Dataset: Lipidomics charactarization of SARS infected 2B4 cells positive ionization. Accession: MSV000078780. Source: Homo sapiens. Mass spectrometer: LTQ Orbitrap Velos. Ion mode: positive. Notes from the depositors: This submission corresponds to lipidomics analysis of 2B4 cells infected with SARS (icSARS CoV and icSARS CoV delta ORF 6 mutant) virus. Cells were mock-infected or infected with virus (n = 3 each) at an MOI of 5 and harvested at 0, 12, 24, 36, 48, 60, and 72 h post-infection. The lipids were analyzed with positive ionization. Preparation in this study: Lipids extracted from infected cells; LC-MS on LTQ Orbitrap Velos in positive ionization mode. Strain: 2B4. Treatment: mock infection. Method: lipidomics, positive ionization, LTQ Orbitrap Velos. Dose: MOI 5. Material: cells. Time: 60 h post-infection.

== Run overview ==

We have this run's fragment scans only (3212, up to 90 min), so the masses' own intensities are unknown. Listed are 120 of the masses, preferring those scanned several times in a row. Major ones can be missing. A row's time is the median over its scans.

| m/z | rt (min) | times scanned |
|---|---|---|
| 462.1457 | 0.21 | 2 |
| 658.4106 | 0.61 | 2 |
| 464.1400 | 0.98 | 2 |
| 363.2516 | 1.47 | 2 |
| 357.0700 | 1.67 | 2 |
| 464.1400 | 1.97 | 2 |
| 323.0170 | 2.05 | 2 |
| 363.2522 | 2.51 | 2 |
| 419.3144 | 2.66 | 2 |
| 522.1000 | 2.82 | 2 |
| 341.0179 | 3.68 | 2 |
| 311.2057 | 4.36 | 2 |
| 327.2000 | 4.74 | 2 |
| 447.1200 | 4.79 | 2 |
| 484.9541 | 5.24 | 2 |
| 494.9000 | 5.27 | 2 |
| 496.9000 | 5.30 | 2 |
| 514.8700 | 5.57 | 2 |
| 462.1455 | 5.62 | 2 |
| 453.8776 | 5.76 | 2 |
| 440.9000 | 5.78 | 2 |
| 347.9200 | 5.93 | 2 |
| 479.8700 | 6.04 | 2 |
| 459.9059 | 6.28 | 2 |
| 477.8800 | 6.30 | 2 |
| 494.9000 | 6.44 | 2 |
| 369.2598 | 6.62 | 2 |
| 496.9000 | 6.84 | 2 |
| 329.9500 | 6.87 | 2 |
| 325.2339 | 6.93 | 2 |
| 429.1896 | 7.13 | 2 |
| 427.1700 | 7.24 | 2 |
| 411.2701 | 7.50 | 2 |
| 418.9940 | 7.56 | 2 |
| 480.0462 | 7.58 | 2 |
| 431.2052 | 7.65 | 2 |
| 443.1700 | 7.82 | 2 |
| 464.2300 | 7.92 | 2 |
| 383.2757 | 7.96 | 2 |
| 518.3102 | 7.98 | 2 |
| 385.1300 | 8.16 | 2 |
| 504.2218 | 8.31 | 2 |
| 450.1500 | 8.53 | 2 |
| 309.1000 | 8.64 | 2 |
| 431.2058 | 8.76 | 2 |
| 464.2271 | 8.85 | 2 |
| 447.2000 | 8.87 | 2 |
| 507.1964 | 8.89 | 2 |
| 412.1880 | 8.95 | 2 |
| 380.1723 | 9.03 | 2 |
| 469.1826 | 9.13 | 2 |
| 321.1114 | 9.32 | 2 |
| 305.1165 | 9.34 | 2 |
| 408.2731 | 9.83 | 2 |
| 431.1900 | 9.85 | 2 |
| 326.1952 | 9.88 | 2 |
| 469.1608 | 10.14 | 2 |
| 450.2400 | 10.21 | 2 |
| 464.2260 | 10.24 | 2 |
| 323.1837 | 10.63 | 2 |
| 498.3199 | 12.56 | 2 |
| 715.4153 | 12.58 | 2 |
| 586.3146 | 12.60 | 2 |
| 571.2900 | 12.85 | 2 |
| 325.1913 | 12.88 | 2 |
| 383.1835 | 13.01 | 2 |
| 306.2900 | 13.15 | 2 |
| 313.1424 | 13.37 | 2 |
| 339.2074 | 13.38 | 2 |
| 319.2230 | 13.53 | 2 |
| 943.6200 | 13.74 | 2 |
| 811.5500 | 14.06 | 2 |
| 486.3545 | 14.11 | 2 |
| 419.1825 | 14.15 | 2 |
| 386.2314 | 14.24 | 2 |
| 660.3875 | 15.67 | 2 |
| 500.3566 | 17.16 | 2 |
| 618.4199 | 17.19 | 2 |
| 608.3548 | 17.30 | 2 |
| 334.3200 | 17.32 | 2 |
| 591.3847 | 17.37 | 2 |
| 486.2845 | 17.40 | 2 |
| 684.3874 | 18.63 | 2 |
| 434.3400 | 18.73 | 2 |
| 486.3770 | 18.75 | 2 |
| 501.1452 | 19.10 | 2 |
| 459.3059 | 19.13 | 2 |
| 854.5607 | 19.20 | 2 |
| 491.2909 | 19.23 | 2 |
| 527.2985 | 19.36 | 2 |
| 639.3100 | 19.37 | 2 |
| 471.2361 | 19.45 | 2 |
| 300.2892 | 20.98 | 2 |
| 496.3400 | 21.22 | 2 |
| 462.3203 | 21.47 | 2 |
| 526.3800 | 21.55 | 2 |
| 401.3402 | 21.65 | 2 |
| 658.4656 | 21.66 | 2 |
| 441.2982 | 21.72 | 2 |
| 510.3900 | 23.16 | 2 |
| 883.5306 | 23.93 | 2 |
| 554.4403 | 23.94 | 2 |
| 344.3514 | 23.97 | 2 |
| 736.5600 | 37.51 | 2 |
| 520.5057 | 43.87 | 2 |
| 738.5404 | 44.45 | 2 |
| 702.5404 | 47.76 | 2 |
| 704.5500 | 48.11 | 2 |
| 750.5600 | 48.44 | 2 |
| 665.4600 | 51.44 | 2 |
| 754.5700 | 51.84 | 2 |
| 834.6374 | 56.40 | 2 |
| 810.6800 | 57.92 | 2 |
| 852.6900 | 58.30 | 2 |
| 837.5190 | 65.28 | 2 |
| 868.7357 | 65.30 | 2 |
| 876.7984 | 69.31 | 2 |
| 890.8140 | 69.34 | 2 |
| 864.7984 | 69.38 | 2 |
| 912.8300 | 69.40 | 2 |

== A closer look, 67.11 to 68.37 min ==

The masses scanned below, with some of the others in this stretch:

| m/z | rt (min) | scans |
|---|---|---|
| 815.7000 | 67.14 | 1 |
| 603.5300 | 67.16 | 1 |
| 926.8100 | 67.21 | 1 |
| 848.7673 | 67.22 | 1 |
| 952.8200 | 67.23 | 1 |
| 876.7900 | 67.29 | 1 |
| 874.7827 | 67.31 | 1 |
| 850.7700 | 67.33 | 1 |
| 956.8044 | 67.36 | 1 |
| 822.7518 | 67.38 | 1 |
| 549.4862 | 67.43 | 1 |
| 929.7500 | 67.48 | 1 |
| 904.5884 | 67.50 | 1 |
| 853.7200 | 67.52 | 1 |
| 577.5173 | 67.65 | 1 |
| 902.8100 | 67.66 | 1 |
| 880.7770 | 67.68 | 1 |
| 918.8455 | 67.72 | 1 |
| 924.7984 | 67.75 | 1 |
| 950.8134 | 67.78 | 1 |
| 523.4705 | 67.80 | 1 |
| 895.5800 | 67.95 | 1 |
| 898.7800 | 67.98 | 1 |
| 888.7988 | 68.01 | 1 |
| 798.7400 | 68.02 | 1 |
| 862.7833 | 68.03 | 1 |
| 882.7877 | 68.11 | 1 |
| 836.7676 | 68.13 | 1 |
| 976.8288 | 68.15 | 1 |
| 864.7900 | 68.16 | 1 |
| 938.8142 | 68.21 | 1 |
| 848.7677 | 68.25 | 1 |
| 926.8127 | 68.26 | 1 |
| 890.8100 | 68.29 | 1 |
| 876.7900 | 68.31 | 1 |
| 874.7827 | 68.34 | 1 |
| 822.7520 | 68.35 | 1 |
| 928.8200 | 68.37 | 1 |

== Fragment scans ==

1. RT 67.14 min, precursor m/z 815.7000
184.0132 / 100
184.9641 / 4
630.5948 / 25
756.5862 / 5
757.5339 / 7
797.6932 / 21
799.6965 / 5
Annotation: Best ion formula, uncertain: C47H96N2O6P+. This scan alone may not settle the call.
Peak formulas, by exact mass: 797.6932 C47H94N2O5P+ (loss of H2O)

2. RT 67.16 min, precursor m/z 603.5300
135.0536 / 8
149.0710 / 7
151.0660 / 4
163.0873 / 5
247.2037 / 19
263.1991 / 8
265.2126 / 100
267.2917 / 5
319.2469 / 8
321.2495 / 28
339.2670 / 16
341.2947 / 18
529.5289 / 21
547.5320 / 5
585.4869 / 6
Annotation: Composition C39H71O4+; not identified further. This scan alone may not settle the call. Much of the strong signal is not assigned to this ion.

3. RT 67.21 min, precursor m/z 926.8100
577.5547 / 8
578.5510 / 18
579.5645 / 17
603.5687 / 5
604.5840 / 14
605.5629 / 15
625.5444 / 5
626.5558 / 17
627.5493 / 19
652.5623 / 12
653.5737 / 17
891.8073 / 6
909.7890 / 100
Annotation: Best ion formula, uncertain: C59H108NO6+.
Peak formulas, by exact mass: 909.7890 C59H105O6+ (loss of NH3) | 653.5737 C40H77O6+ | 652.5623 C43H74NO3+ | 627.5493 C38H75O6+ | 626.5558 C41H72NO3+ | 625.5444 C38H73O6+ | 605.5629 C43H73O+ | 604.5840 C43H74N+ | 603.5687 C40H75O3+ | 579.5645 C38H75O3+ | 578.5510 C37H72NO3+ | 577.5547 C38H73O3+

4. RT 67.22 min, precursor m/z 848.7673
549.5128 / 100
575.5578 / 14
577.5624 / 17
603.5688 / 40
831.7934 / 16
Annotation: Composition C53H102NO6+; not identified further. Likely class: Glycerolipids. This scan alone may not settle the call.
Peak formulas, by exact mass: 603.5688 C40H75O3+

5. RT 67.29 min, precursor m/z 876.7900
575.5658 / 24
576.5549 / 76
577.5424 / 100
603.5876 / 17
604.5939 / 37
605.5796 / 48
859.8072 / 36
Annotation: Composition C55H104NO6+; not identified further. Likely class: Glycerolipids. What was isolated is the M+2 isotope of that ion.

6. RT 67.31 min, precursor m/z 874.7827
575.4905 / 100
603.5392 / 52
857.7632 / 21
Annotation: Composition C55H104NO6+; not identified further. Likely class: Glycerolipids.
Peak formulas, by exact mass: 857.7632 C55H101O6+ (loss of NH3) | 603.5392 C39H71O4+

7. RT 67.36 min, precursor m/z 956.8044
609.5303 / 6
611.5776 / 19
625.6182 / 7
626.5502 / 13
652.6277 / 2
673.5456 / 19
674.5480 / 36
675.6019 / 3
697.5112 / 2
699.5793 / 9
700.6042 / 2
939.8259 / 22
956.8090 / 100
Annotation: Best ion formula, uncertain: C63H106NO5+. This scan alone may not settle the call.
Peak formulas, by exact mass: 956.8090 C63H106NO5+ (precursor) | 700.6042 C48H78NO2+ | 675.6019 C47H79O2+ | 674.5480 C45H72NO3+ | 652.6277 C41H82NO4+ | 626.5502 C41H72NO3+ | 625.6182 C40H81O4+ | 611.5776 C42H75O2+

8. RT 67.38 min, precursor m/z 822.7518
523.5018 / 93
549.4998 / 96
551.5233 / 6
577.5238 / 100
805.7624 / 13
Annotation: C51H100NO6+; most likely C51H96O6 as [M+NH4]+. No structure assigned.
Peak formulas, by exact mass: 577.5238 C37H69O4+ | 523.5018 C34H67O3+

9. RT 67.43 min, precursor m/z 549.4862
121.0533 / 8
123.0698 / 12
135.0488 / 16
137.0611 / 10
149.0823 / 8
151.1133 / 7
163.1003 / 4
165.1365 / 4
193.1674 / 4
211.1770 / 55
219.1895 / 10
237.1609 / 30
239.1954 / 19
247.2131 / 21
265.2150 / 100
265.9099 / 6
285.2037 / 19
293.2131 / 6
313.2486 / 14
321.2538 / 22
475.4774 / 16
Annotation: Best ion formula, uncertain: C35H65O4+. This scan alone may not settle the call.

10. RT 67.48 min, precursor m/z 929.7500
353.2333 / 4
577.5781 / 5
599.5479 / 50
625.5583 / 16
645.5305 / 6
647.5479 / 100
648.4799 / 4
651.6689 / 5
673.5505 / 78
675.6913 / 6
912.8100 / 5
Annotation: Composition C59H102NaO6+; not identified further. Likely class: Glycerolipids. This scan alone may not settle the call.
Peak formulas, by exact mass: 651.6689 C43H87O3+ | 645.5305 C44H69O3+

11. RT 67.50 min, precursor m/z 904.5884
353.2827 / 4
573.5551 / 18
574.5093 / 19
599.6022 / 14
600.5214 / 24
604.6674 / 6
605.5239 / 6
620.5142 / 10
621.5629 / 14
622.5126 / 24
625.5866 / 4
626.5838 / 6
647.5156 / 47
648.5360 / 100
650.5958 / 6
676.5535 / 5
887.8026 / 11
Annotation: Best ion formula, uncertain: C47H87NO13P+.
Peak formulas, by exact mass: 622.5126 C34H73NO6P+ | 605.5239 C35H74O5P+ | 599.6022 C38H79O4+

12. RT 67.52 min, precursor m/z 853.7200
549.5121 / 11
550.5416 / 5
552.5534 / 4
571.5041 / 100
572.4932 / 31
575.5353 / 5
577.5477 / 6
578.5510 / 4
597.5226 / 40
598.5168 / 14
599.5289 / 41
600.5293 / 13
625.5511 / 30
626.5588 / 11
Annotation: Best ion formula, uncertain: C53H98NaO6+.
Peak formulas, by exact mass: 599.5289 C36H71O6+

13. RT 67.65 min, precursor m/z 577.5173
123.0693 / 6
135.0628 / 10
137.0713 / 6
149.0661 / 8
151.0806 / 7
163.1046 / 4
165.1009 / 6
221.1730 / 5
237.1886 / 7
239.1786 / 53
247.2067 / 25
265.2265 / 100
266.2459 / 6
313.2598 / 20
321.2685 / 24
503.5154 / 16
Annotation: Composition C37H69O4+; not identified further. This scan alone may not settle the call.

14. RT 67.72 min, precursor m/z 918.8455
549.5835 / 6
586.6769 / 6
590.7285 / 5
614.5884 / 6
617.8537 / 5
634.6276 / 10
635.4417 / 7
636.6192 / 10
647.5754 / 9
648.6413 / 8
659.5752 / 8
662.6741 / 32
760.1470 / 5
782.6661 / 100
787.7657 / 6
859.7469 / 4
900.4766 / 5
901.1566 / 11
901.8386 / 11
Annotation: Best ion formula, uncertain: C58H112NO6+.

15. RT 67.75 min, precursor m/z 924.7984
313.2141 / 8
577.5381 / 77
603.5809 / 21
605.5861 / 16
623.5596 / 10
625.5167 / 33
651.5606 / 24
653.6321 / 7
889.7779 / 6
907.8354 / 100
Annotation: Best ion formula, uncertain: C59H106NO6+.
Peak formulas, by exact mass: 651.5606 C40H75O6+ | 625.5167 C41H69O4+ | 623.5596 C39H75O5+ | 605.5861 C40H77O3+ | 603.5809 C44H75+ | 577.5381 C41H69O+ | 313.2141 C21H29O2+

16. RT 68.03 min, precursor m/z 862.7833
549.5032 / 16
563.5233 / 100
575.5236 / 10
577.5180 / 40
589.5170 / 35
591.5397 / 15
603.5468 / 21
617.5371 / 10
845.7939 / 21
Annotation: Composition C54H104NO6+; not identified further.
Peak formulas, by exact mass: 591.5397 C38H71O4+ | 589.5170 C38H69O4+ | 577.5180 C37H69O4+ | 575.5236 C34H71O6+

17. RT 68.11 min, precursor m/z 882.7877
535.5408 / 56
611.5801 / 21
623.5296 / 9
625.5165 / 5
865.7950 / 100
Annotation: Best ion formula, uncertain: C57H104NO5+. This scan alone may not settle the call.
Peak formulas, by exact mass: 625.5165 C41H69O4+ | 611.5801 C42H75O2+ | 535.5408 C36H71O2+

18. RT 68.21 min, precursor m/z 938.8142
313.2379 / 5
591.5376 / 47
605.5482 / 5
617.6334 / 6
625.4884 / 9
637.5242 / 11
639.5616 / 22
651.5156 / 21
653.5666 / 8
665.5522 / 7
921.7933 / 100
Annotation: Composition C60H108NO6+; not identified further. Likely class: Glycerolipids.
Peak formulas, by exact mass: 921.7933 C60H105O6+ (loss of NH3) | 665.5522 C44H73O4+ | 653.5666 C40H77O6+ | 639.5616 C39H75O6+ | 625.4884 C40H65O5+ | 605.5482 C39H73O4+ | 591.5376 C38H71O4+ | 313.2379 C18H33O4+

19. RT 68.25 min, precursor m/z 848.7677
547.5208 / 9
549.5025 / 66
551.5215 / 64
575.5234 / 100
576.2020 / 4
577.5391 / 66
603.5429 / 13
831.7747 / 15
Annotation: Best ion formula, uncertain: C53H102NO6+. This scan alone may not settle the call.
Peak formulas, by exact mass: 575.5234 C34H71O6+

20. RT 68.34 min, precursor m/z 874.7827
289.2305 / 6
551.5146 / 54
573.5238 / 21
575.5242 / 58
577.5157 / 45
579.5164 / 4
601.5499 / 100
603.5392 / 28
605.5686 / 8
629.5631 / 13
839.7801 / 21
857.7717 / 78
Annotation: Composition C55H104NO6+; not identified further. Likely class: Glycerolipids.
Peak formulas, by exact mass: 629.5631 C38H77O6+ | 603.5392 C39H71O4+ | 601.5499 C40H73O3+ | 577.5157 C37H69O4+ | 575.5242 C34H71O6+ | 573.5238 C38H69O3+

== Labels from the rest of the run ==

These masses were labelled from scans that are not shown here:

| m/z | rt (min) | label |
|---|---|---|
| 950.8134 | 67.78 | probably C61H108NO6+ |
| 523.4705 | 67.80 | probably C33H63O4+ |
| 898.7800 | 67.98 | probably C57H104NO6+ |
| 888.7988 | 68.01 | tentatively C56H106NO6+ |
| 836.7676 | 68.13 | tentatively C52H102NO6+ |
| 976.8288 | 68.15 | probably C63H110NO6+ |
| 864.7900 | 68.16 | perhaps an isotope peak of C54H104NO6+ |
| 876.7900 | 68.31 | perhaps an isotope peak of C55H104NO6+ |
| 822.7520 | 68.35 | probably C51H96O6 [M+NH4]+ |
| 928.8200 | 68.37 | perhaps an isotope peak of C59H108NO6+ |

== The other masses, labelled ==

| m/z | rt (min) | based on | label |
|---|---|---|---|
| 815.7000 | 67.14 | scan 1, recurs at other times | tentatively C47H96N2O6P+ (perhaps background, or a peak's tail) |
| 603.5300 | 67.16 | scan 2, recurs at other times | probably C39H71O4+ (the spectrum may be mixed) (perhaps background, or a peak's tail) |
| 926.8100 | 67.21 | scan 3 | tentatively C59H108NO6+ |
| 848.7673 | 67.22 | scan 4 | probably C53H102NO6+ |
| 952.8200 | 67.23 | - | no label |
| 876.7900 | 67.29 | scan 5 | perhaps an isotope peak of C55H104NO6+ |
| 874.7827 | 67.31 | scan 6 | C55H104NO6+ |
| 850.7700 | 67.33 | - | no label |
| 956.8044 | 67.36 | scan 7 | tentatively C63H106NO5+ |
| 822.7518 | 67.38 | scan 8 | probably C51H96O6 [M+NH4]+ |
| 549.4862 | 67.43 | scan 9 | tentatively C35H65O4+ |
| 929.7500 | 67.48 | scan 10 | probably C59H102NaO6+ |
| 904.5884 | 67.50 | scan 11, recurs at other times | tentatively C47H87NO13P+ (perhaps background, or a peak's tail) |
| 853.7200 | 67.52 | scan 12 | tentatively C53H98NaO6+ |
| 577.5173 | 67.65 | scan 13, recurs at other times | probably C37H69O4+ (perhaps background, or a peak's tail) |
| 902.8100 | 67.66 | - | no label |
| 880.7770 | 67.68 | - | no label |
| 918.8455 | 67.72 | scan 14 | tentatively C58H112NO6+ |
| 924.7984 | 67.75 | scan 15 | tentatively C59H106NO6+ |
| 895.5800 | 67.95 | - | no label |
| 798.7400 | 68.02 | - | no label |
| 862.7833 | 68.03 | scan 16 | C54H104NO6+ |
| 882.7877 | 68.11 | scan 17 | tentatively C57H104NO5+ |
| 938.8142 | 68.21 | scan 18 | C60H108NO6+ |
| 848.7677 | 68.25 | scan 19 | tentatively C53H102NO6+ |
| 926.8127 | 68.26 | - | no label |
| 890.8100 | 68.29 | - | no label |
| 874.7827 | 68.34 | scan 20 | C55H104NO6+ |